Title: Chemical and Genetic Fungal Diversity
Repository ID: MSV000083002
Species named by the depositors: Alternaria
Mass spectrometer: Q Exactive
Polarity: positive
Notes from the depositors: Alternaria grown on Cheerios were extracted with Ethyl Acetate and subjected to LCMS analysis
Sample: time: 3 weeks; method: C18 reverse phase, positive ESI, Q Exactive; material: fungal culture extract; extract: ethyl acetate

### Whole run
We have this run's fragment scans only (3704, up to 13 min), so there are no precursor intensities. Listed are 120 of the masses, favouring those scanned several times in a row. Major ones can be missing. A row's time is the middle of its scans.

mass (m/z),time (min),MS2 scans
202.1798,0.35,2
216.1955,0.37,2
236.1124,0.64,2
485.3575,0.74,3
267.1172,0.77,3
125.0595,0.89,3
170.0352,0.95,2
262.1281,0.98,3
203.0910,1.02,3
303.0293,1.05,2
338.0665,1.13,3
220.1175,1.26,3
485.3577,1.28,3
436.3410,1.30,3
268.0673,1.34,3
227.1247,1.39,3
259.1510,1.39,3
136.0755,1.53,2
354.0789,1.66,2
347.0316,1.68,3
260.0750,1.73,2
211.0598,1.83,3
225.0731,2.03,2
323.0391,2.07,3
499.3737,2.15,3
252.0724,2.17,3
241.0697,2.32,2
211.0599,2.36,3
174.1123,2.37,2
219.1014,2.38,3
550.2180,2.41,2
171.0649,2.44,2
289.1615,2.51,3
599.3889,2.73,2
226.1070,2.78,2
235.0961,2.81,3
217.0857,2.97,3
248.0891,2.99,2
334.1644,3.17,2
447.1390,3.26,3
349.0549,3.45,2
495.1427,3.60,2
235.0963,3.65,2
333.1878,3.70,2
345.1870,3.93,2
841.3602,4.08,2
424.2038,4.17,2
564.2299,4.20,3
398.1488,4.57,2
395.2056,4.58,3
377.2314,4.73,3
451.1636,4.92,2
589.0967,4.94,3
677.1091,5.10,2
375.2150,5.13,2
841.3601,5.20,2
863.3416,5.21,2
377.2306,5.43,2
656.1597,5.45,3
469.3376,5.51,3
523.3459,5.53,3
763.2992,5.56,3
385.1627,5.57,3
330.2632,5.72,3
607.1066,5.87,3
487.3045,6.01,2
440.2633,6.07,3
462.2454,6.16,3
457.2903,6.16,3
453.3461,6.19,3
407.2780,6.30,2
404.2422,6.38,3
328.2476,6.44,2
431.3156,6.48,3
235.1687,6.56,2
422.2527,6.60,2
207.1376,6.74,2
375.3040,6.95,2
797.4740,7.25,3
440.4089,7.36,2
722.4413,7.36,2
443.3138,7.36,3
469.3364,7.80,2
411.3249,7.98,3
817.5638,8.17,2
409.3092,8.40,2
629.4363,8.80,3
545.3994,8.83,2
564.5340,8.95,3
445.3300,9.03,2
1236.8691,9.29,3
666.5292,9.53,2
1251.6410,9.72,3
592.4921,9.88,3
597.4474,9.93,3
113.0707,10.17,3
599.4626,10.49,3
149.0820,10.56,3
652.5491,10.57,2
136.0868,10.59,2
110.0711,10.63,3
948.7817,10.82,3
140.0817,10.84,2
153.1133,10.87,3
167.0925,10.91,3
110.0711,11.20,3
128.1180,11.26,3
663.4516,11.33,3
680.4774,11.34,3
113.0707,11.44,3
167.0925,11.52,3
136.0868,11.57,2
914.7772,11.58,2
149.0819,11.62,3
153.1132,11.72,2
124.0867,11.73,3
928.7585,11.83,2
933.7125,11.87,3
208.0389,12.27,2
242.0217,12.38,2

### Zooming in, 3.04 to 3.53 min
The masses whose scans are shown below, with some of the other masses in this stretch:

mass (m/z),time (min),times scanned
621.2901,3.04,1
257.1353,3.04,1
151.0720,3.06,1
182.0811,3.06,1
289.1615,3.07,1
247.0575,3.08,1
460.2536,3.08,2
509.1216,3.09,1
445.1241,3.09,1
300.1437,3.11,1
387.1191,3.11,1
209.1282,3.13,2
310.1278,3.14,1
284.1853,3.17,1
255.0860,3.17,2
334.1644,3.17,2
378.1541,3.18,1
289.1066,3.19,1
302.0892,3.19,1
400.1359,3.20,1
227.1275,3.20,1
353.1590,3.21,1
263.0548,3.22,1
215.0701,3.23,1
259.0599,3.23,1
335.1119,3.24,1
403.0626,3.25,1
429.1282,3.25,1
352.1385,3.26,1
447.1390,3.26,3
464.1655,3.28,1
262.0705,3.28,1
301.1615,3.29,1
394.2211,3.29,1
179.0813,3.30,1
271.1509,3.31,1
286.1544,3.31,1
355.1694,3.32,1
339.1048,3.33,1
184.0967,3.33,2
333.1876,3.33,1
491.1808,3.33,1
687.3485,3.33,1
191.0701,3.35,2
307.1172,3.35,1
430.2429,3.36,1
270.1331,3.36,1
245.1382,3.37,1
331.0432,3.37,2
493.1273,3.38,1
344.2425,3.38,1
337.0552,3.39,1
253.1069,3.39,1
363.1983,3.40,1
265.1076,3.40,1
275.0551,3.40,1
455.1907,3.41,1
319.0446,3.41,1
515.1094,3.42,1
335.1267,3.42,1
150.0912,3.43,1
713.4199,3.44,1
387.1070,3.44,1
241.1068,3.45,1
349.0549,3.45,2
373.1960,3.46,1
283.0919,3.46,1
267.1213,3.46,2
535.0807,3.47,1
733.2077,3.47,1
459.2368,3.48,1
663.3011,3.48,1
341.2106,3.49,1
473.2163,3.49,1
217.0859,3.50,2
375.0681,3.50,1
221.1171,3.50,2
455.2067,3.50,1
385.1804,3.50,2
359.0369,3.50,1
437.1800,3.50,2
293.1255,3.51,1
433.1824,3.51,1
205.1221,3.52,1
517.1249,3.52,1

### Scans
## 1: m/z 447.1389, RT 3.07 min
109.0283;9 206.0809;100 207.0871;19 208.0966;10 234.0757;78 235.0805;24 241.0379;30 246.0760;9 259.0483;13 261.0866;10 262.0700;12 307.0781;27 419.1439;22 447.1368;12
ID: Ion C21H23N2O9+, likely [M+H]+ of C21H22N2O9; structure open. (p = 0.96).
Candidates for C21H22N2O9 [M+H]+, with the chance of each: Trichodermamide C, COc1ccc2cc(N(C)C(=O)C3=NOC4C(O)C=CC(O)C4(O)C3)c(=O)oc2c1OC, p=0.33; COc1ccc(C=C2C(=O)N3OC4C(O)C=CC5OC3(CC54O)C(=O)N2C)c(O)c1OC (in silico), p=0.09; something else, p=0.58
Annotated peaks: 447.1368: precursor; 419.1439: C20H23N2O8+; 262.0700: C13H12NO5+; 261.0866: C13H13N2O4+; 246.0760: C13H12NO4+; 234.0757: C12H12NO4+; 208.0966: C11H14NO3+; 206.0809: C11H12NO3+; 109.0283: C6H5O2+

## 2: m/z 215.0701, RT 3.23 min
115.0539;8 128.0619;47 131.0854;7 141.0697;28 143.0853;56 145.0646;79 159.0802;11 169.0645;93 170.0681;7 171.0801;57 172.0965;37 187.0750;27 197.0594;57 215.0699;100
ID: Composition C13H11O3+; not identified further. (p = 1.00).
Annotated peaks: 215.0699: precursor; 197.0594: C13H9O2+; 187.0750: C12H11O2+; 171.0801: C12H11O+; 169.0645: C12H9O+; 159.0802: C11H11O+; 145.0646: C10H9O+; 143.0853: C11H11+; 141.0697: C11H9+; 131.0854: C10H11+; 128.0619: C10H8+•; 115.0539: C9H7+

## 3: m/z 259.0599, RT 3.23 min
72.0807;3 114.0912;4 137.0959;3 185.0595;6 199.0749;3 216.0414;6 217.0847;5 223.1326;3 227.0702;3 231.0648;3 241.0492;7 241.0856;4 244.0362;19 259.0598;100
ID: Composition C14H11O5+; not identified further. (p = 1.00).
Annotated peaks: 259.0598: precursor; 244.0362: C13H8O5+•; 241.0492: C14H9O4+; 231.0648: C13H11O4+; 216.0414: C12H8O4+•; 185.0595: C12H9O2+

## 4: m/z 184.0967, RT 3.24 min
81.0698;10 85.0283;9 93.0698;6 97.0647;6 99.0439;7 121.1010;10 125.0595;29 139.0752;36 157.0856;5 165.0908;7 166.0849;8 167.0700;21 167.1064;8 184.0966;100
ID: Ion C9H14NO3+, likely [M+H]+ of C9H13NO3; structure open. (p = 0.91).
Candidates for C9H13NO3 [M+H]+, with the chance of each: 3-Aipta, CC(=O)C1=C(O)C(C(C)C)NC1=O, p=0.19; something else, p=0.81
Annotated peaks: 184.0966: precursor; 167.0700: C9H11O3+; 157.0856: C8H13O3+; 139.0752: C8H11O2+; 125.0595: C7H9O2+; 99.0439: C5H7O2+; 97.0647: C6H9O+; 93.0698: C7H9+; 85.0283: C4H5O2+; 81.0698: C6H9+

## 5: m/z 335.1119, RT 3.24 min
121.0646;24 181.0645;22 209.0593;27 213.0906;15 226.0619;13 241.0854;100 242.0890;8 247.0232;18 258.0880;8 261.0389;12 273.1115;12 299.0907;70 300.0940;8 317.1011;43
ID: Composition C17H19O7+; not identified further. (p = 0.98).
Annotated peaks: 317.1011: C17H17O6+; 299.0907: C17H15O5+; 273.1115: C16H17O4+; 261.0389: C13H9O6+; 247.0232: C12H7O6+; 241.0854: C15H13O3+; 226.0619: C14H10O3+•; 213.0906: C14H13O2+; 209.0593: C14H9O2+; 181.0645: C13H9O+; 121.0646: C8H9O+

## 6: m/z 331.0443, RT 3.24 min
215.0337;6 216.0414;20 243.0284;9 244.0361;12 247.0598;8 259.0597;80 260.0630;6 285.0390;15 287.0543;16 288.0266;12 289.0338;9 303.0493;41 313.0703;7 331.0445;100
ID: Composition C16H11O8+; not identified further. (p = 0.99).
Annotated peaks: 331.0445: precursor; 303.0493: C15H11O7+; 289.0338: C14H9O7+; 288.0266: C14H8O7+•; 287.0543: C15H11O6+; 285.0390: C15H9O6+; 259.0597: C14H11O5+; 247.0598: C13H11O5+; 244.0361: C13H8O5+•; 243.0284: C13H7O5+; 216.0414: C12H8O4+•; 215.0337: C12H7O4+

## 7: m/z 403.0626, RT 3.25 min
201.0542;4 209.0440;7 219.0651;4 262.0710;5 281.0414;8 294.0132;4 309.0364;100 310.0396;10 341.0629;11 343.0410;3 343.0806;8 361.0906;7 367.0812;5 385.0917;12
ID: Best ion formula, uncertain: C17H16NaO10+. (p = 0.57).
Annotated peaks: 341.0629: C16H14NaO7+; 309.0364: C15H10NaO6+; 281.0414: C14H10NaO5+; 209.0440: C10H9O5+; 201.0542: C12H9O3+

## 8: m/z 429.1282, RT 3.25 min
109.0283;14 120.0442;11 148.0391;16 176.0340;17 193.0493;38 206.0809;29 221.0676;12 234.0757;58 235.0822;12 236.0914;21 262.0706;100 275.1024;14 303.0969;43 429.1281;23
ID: Ion C21H21N2O8+, likely [M+H]+ of C21H20N2O8; structure open. (p = 0.93). Likely class: Coumarins and derivatives.
Candidates, with the chance of each: COc1ccc2cc(N(C)C(=O)C3=NOC4C5OC5C=CC4(O)C3)c(=O)oc2c1OC as [M+H]+, p=0.18; Trichodermamide C, COc1ccc2cc(N(C)C(=O)C3=NOC4C(O)C=CC(O)C4(O)C3)c(=O)oc2c1OC as [M+H-H2O]+, p=0.05; COc1ccc2cc(N(C)C(=O)C3=NOC4C=CC5OC5C4(O)C3)c(=O)oc2c1OC as [M+H]+, p=0.03; something else, p=0.74
Annotated peaks: 429.1281: precursor; 303.0969: C15H15N2O5+; 275.1024: C14H15N2O4+; 262.0706: C13H12NO5+; 236.0914: C12H14NO4+; 234.0757: C12H12NO4+; 221.0676: C11H11NO4+•; 206.0809: C11H12NO3+; 193.0493: C10H9O4+; 176.0340: C9H6NO3+; 148.0391: C8H6NO2+; 120.0442: C7H6NO+; 109.0283: C6H5O2+

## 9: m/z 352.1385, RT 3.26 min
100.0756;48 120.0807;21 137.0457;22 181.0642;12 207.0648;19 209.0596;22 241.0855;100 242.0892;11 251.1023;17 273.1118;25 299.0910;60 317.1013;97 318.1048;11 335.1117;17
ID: Composition C17H22NO7+; not identified further. (p = 0.97).
Annotated peaks: 335.1117: C17H19O7+; 317.1013: C17H17O6+; 299.0910: C17H15O5+; 273.1118: C16H17O4+; 241.0855: C15H13O3+; 209.0596: C14H9O2+; 207.0648: C11H11O4+; 181.0642: C13H9O+

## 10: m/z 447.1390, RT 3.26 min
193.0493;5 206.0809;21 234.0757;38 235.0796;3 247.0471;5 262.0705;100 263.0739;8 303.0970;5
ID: Neutral formula C21H22N2O9 ([M+H]+); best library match Trichodermamide C, SMILES OC12CC(C(=O)N(C)c3cc4ccc(OC)c(OC)c4oc3=O)=NOC1C(O)C=CC2O.
Annotated peaks: 303.0970: C15H15N2O5+; 262.0705: C13H12NO5+ (*C(=O)N(C)c1cc2ccc(OC)c(OC)c2oc1=O); 234.0757: C12H12NO4+ (*N(C)c1cc2ccc(OC)c(OC)c2oc1=O); 206.0809: C11H12NO3+; 193.0493: C10H9O4+

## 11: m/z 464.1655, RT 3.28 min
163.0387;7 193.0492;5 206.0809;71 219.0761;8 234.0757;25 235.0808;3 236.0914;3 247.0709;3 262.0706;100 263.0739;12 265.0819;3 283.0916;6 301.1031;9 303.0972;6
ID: Comes out with scan 10, and together they fit one molecule, C21H22N2O9, as [M+H]+ there and [M+NH4]+ here. Likely Trichodermamide C, COc1ccc2cc(N(C)C(=O)C3=NOC4C(O)C=CC(O)C4(O)C3)c(=O)oc2c1OC (C21H22N2O9, [M+NH4]+). (p = 0.71). Likely class: Coumarins and derivatives.
Candidates for C21H22N2O9 [M+NH4]+, with the chance of each: Trichodermamide C, COc1ccc2cc(N(C)C(=O)C3=NOC4C(O)C=CC(O)C4(O)C3)c(=O)oc2c1OC, p=0.71; something else, p=0.29
Annotated peaks: 303.0972: C15H15N2O5+; 301.1031: C12H17N2O7+; 283.0916: C12H15N2O6+; 262.0706: C13H12NO5+ (*C(=O)N(C)c1cc2ccc(OC)c(OC)c2oc1=O); 234.0757: C12H12NO4+ (*N(C)c1cc2ccc(OC)c(OC)c2oc1=O); 219.0761: C11H11N2O3+; 206.0809: C11H12NO3+; 193.0492: C10H9O4+; 163.0387: C9H7O3+

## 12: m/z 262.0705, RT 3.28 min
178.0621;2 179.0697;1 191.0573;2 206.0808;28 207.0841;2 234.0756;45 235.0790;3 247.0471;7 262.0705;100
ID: Composition C13H12NO5+; not identified further. (p = 0.98).
Annotated peaks: 262.0705: precursor; 247.0471: C12H9NO5+•; 234.0756: C12H12NO4+; 206.0808: C11H12NO3+

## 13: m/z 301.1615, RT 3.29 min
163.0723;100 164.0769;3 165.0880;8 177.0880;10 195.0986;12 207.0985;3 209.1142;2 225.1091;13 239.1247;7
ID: Ion C11H21N6O4+, likely [M+H]+ of C11H20N6O4; structure open. (p = 0.94).
Candidates, with the chance of each: COCNc1nc(N(CO)COC)nc(N(CO)COC)n1 as [M+H-H2O]+, p=0.18; COCNc1nc(NC(C)=O)nc(N(COC)COC)n1 as [M+H]+, p=0.07; COCN(CO)c1nc(NCO)nc(N(COC)COC)n1 as [M+H-H2O]+, p=0.06; COCNc1nc(N(C)COC)nc(N(C=O)COC)n1 as [M+H]+, p=0.04; something else, p=0.65
Annotated peaks: 239.1247: C9H15N6O2+; 225.1091: C8H13N6O2+; 195.0986: C7H11N6O+; 165.0880: C6H9N6+; 163.0723: C6H7N6+

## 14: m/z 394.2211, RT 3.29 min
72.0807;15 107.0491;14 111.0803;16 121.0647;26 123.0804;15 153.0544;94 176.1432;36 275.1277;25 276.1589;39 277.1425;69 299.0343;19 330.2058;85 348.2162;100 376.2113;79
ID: Ion C21H32NO6+, likely [M+H]+ of C21H31NO6; structure open. (p = 0.92).
Annotated peaks: 376.2113: C21H30NO5+; 348.2162: C20H30NO4+; 330.2058: C20H28NO3+; 277.1425: C16H21O4+; 276.1589: C16H22NO3+; 275.1277: C16H19O4+; 176.1432: C12H18N+; 153.0544: C8H9O3+; 123.0804: C8H11O+; 121.0647: C8H9O+; 111.0803: C7H11O+; 107.0491: C7H7O+; 72.0807: C4H10N+

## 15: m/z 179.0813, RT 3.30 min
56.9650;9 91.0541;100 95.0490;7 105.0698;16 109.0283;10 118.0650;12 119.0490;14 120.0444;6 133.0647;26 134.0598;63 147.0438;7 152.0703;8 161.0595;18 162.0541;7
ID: Composition C9H11N2O2+; not identified further. (p = 1.00).
Annotated peaks: 162.0541: C9H8NO2+; 152.0703: C8H10NO2+; 134.0598: C8H8NO+; 120.0444: C7H6NO+; 119.0490: C8H7O+; 118.0650: C8H8N+; 109.0283: C6H5O2+; 105.0698: C8H9+; 95.0490: C6H7O+; 91.0541: C7H7+

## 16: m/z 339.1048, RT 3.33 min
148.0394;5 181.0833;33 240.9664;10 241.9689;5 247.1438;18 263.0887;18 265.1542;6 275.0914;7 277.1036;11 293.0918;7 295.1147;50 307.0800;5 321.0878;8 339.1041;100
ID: Ion C14H20NaO8+, likely [M+Na]+ of C14H20O8; structure open. (p = 0.97).
Annotated peaks: 339.1041: precursor; 295.1147: C13H20NaO6+; 277.1036: C13H18NaO5+; 263.0887: C12H16NaO5+; 181.0833: C8H14NaO3+

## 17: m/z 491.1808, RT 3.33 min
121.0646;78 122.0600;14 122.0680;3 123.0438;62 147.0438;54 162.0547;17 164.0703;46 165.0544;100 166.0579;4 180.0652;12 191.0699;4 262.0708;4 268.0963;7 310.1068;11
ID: Best ion formula, uncertain: C27H27N2O7+. (p = 0.65).
Annotated peaks: 310.1068: C18H16NO4+; 268.0963: C16H14NO3+; 262.0708: C13H12NO5+; 191.0699: C11H11O3+; 180.0652: C9H10NO3+; 165.0544: C9H9O3+; 164.0703: C9H10NO2+; 162.0547: C9H8NO2+; 147.0438: C9H7O2+; 123.0438: C7H7O2+; 122.0600: C7H8NO+; 121.0646: C8H9O+

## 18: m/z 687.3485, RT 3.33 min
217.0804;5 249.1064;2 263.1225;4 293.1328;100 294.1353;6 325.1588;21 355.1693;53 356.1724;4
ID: Ion C24H48N12NaO10+, likely [2M+Na]+ of C12H24N6O5; structure open. This ion alone may not settle the call. (p = 0.91).
Annotated peaks: 217.0804: C7H10N6NaO+

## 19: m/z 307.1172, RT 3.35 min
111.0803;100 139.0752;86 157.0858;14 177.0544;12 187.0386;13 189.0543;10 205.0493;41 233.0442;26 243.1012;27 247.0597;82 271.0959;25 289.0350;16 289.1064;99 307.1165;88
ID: Composition C16H19O6+; not identified further. (p = 1.00).
Annotated peaks: 307.1165: precursor; 289.1064: C16H17O5+; 271.0959: C16H15O4+; 247.0597: C13H11O5+; 243.1012: C15H15O3+; 233.0442: C12H9O5+; 205.0493: C11H9O4+; 189.0543: C11H9O3+; 187.0386: C11H7O3+; 177.0544: C10H9O3+; 157.0858: C8H13O3+; 139.0752: C8H11O2+; 111.0803: C7H11O+

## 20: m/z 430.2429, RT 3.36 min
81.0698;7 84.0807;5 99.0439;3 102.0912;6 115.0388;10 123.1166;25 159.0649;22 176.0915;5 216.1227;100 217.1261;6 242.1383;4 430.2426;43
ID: Composition C21H36NO8+; not identified further. (p = 0.99). Likely class: Carboxylic acids and derivatives.
Annotated peaks: 430.2426: precursor; 242.1383: C12H20NO4+; 216.1227: C10H18NO4+; 176.0915: C7H14NO4+; 159.0649: C7H11O4+; 123.1166: C9H15+; 115.0388: C5H7O3+; 102.0912: C5H12NO+; 84.0807: C5H10N+; 81.0698: C6H9+

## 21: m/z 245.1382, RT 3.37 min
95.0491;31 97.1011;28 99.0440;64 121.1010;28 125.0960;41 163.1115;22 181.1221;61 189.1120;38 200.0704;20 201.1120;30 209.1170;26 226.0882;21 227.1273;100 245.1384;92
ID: Formula C12H20O5 ([M+H]+), rings plus double bonds: 3. No structure assigned.
Annotated peaks: 245.1384: precursor; 227.1273: C12H19O4+; 209.1170: C12H17O3+; 201.1120: C10H17O4+; 189.1120: C9H17O4+; 181.1221: C11H17O2+; 163.1115: C11H15O+; 125.0960: C8H13O+; 121.1010: C9H13+; 99.0440: C5H7O2+; 97.1011: C7H13+; 95.0491: C6H7O+

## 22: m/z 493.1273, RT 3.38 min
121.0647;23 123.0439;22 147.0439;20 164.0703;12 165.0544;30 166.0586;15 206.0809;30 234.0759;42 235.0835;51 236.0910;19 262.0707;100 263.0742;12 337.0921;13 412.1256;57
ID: Fragments with one fitting formula: 123.0439 C7H7O2+, 121.0647 C8H9O+. Ranked ion formulas (unconfirmed): C22H25N2O9S+ 0.13.

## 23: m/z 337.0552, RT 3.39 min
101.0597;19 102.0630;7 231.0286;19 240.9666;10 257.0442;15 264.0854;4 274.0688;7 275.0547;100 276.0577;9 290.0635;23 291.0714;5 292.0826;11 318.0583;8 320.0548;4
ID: Best ion formula, uncertain: C15H13O9+. This ion alone may not settle the call. (p = 0.68).
Annotated peaks: 275.0547: C14H11O6+; 257.0442: C14H9O5+; 231.0286: C12H7O5+

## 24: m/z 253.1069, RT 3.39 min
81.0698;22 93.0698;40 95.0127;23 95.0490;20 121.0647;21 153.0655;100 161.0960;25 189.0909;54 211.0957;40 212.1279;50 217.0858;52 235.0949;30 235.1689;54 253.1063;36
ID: Best ion formula, uncertain: C13H17O5+. (p = 0.86).
Annotated peaks: 253.1063: precursor; 217.0858: C13H13O3+; 211.0957: C11H15O4+; 189.0909: C12H13O2+; 161.0960: C11H13O+; 121.0647: C8H9O+; 95.0490: C6H7O+; 95.0127: C5H3O2+; 93.0698: C7H9+; 81.0698: C6H9+

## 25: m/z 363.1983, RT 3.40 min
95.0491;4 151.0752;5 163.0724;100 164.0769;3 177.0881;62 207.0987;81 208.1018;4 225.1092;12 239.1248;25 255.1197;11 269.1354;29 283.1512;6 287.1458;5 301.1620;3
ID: Ion C13H27N6O6+, likely [M+H]+ of C13H26N6O6; structure open. (p = 0.94). Likely class: Organonitrogen compounds.
Candidates for C13H26N6O6 [M+H]+, with the chance of each: COCN(CO)c1nc(N(CO)COC)nc(N(COC)COC)n1, p=0.46; COCN(COC)c1nc(N(CO)CO)nc(N(COC)COC)n1, p=0.23; something else, p=0.31
Annotated peaks: 287.1458: C10H19N6O4+; 283.1512: C11H19N6O3+; 269.1354: C10H17N6O3+; 177.0881: C7H9N6+; 163.0724: C6H7N6+; 151.0752: C9H11O2+

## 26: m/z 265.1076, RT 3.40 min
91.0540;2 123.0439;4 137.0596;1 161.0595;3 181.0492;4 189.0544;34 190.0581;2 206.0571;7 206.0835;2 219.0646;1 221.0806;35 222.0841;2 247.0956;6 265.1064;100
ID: Ion C14H17O5+, likely [M+H]+ of C14H16O5; structure open. (p = 0.96).
Annotated peaks: 265.1064: precursor; 247.0956: C14H15O4+; 221.0806: C12H13O4+; 219.0646: C12H11O4+; 206.0571: C11H10O4+•; 189.0544: C11H9O3+; 181.0492: C9H9O4+; 161.0595: C10H9O2+; 137.0596: C8H9O2+; 123.0439: C7H7O2+; 91.0540: C7H7+

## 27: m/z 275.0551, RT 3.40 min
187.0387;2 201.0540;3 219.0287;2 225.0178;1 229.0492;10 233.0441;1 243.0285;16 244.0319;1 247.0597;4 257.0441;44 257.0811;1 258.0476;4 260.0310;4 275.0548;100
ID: Best ion formula, uncertain: C14H11O6+. (p = 0.67).
Annotated peaks: 275.0548: precursor; 257.0441: C14H9O5+; 247.0597: C13H11O5+; 243.0285: C13H7O5+; 229.0492: C13H9O4+; 219.0287: C11H7O5+; 201.0540: C12H9O3+; 187.0387: C11H7O3+

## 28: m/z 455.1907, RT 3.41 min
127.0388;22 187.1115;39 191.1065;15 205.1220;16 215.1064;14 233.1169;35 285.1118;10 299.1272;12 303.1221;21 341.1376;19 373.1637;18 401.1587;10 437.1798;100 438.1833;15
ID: Ion C22H31O10+, likely [M+H]+ of C22H30O10; structure open. (p = 0.91).
Annotated peaks: 437.1798: C22H29O9+; 401.1587: C22H25O7+; 373.1637: C21H25O6+; 341.1376: C20H21O5+; 303.1221: C17H19O5+; 233.1169: C14H17O3+; 215.1064: C14H15O2+; 205.1220: C13H17O2+; 191.1065: C12H15O2+; 187.1115: C13H15O+; 127.0388: C6H7O3+

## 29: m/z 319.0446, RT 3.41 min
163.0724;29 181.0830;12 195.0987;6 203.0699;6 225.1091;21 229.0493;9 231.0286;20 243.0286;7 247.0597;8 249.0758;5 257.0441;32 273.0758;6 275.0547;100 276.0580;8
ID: Best ion formula, uncertain: C15H11O8+. (p = 0.81).
Annotated peaks: 275.0547: C14H11O6+; 257.0441: C14H9O5+; 247.0597: C13H11O5+; 243.0286: C13H7O5+; 231.0286: C12H7O5+; 229.0493: C13H9O4+; 203.0699: C12H11O3+

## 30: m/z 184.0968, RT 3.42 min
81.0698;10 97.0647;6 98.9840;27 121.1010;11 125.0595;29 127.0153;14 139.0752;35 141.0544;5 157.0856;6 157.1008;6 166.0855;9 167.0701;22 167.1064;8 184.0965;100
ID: Ion C9H14NO3+, likely [M+H]+ of C9H13NO3; structure open. (p = 0.90).
Candidates for C9H13NO3 [M+H]+, with the chance of each: 3-Aipta, CC(=O)C1=C(O)C(C(C)C)NC1=O, p=0.19; something else, p=0.81
Annotated peaks: 184.0965: precursor; 167.0701: C9H11O3+; 166.0855: C9H12NO2+; 157.0856: C8H13O3+; 141.0544: C7H9O3+; 139.0752: C8H11O2+; 125.0595: C7H9O2+; 97.0647: C6H9O+; 81.0698: C6H9+

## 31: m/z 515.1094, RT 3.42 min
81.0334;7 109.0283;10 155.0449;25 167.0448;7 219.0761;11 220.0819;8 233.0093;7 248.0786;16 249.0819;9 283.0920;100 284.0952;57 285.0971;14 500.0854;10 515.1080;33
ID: Fragments with one fitting formula: 155.0449 C6H7N2O3+, 109.0283 C6H5O2+, 81.0334 C5H5O+. Ranked ion formulas (unconfirmed): C15H23N4O16+ 0.09.

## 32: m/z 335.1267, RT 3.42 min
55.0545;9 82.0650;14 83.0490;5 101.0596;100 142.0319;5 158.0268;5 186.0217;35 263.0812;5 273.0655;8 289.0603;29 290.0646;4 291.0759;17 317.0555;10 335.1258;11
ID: Ranked ion formulas (unconfirmed): C13H23N2O6S+ 0.83. Top candidate: [M+H]+ of C13H22N2O6S. Assuming C13H23N2O6S+: assigned product ions: 186.0217 C7H8NO3S+, 158.0268 C6H8NO2S+, 142.0319 C6H8NOS+, 101.0596 C5H9O2+, 83.0490 C5H7O+, 82.0650 C5H8N+, 55.0545 C4H7+.

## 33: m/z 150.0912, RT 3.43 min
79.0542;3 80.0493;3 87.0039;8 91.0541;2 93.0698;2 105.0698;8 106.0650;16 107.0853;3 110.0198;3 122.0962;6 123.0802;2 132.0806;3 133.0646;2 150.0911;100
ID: Composition C9H12NO+; not identified further. (p = 0.99).
Annotated peaks: 150.0911: precursor; 133.0646: C9H9O+; 132.0806: C9H10N+; 123.0802: C8H11O+; 122.0962: C8H12N+; 107.0853: C8H11+; 106.0650: C7H8N+; 105.0698: C8H9+; 93.0698: C7H9+; 91.0541: C7H7+; 80.0493: C5H6N+; 79.0542: C6H7+

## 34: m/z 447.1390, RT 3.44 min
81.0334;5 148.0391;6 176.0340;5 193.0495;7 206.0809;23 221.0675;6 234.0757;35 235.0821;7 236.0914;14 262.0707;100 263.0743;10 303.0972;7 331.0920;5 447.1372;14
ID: [M+H]+ of C21H22N2O9. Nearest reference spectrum Trichodermamide C, COc1ccc2cc(N(C)C(=O)C3=NOC4C(O)C=CC(O)C4(O)C3)c(=O)oc2c1OC; the fit is partial, so an isomer is as likely.
Annotated peaks: 447.1372: precursor; 303.0972: C15H15N2O5+; 262.0707: C13H12NO5+; 236.0914: C12H14NO4+; 234.0757: C12H12NO4+; 206.0809: C11H12NO3+; 193.0495: C10H9O4+; 176.0340: C9H6NO3+; 148.0391: C8H6NO2+; 81.0334: C5H5O+

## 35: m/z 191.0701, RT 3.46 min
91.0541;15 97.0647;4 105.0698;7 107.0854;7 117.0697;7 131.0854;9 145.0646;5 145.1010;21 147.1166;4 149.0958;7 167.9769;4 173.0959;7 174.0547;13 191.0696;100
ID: Best ion formula, uncertain: C11H11O3+. This scan alone may not settle the call.

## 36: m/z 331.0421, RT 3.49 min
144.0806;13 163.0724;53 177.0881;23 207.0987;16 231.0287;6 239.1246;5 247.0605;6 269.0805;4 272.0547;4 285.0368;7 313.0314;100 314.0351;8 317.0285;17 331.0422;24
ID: Best ion formula, uncertain: C14H12NaO8+.

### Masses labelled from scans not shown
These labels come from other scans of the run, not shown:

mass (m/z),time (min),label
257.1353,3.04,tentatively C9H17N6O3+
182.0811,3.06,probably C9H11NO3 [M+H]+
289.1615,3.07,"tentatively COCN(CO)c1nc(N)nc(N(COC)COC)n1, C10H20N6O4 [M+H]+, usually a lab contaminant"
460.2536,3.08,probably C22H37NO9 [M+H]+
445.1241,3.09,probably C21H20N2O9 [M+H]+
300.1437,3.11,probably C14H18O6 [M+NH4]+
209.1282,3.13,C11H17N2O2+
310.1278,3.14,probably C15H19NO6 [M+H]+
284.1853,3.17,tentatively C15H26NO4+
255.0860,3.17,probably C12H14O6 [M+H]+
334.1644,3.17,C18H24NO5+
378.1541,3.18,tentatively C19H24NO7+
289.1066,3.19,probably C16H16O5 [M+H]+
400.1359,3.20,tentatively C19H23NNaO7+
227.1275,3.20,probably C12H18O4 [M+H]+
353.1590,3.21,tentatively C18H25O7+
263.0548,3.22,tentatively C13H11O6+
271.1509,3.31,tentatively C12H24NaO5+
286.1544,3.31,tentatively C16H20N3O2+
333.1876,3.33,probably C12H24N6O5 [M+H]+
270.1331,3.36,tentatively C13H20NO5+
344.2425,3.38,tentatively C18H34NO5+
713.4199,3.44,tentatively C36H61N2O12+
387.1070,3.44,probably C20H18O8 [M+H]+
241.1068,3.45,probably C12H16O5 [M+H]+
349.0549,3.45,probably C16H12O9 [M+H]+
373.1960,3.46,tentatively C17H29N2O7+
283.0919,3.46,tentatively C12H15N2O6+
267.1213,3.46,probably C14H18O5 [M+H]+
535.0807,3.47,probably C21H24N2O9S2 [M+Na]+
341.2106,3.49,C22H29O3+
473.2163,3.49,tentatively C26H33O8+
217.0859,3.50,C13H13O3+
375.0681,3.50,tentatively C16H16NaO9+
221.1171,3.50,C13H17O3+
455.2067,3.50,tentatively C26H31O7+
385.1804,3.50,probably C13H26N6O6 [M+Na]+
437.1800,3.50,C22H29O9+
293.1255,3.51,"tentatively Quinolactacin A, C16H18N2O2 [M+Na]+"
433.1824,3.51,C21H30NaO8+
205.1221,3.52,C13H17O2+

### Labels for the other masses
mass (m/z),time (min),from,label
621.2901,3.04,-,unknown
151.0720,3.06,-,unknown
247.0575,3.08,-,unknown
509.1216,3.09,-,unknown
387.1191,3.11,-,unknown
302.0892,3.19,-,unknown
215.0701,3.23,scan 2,C13H11O3+
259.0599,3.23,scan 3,C14H11O5+
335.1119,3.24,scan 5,C17H19O7+
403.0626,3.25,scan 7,tentatively C17H16NaO10+
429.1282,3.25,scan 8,probably C21H20N2O8 [M+H]+
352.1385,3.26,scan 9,C17H22NO7+
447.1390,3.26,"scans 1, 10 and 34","putatively Trichodermamide C, C21H22N2O9 [M+H]+"
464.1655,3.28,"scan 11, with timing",probably [M+NH4]+ of the molecule that gives 447.1390 (putatively Trichodermamide C)
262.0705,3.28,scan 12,C13H12NO5+
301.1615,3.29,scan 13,probably C11H20N6O4 [M+H]+
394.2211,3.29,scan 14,probably C21H31NO6 [M+H]+
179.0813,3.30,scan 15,C9H11N2O2+
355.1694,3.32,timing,probably [M+Na]+ of the molecule that gives 333.1876 (C12H24N6O5)
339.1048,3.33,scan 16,probably C14H20O8 [M+Na]+
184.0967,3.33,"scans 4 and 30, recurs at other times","probably C9H13NO3 [M+H]+ (perhaps background, or a peak's tail)"
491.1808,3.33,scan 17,tentatively C27H27N2O7+
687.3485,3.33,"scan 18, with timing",probably [2M+Na]+ of the molecule that gives 333.1876 (C12H24N6O5)
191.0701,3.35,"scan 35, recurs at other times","tentatively C11H11O3+ (perhaps background, or a peak's tail)"
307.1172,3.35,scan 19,C16H19O6+
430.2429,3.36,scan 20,C21H36NO8+
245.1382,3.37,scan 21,probably C12H20O5 [M+H]+
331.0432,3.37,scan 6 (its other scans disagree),C16H11O8+
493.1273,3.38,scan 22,unknown
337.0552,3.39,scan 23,tentatively C15H13O9+
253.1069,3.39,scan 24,tentatively C13H17O5+
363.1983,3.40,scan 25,probably C13H26N6O6 [M+H]+
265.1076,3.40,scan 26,probably C14H16O5 [M+H]+
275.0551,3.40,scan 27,tentatively C14H11O6+
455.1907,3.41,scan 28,probably C22H30O10 [M+H]+
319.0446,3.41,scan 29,tentatively C15H11O8+
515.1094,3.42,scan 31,unknown
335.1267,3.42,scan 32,unknown
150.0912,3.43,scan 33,C9H12NO+
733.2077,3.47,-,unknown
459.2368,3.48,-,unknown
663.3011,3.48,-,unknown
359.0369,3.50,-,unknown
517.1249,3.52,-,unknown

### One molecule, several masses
- At 3.26 min, 2 masses probably come from one molecule, putatively Trichodermamide C (C21H22N2O9): 447.1390 [M+H]+ and 464.1655 [M+NH4]+.
- At 3.33 min, 3 masses probably come from one molecule, C12H24N6O5: 333.1876 [M+H]+, 355.1694 [M+Na]+ and 687.3485 [2M+Na]+.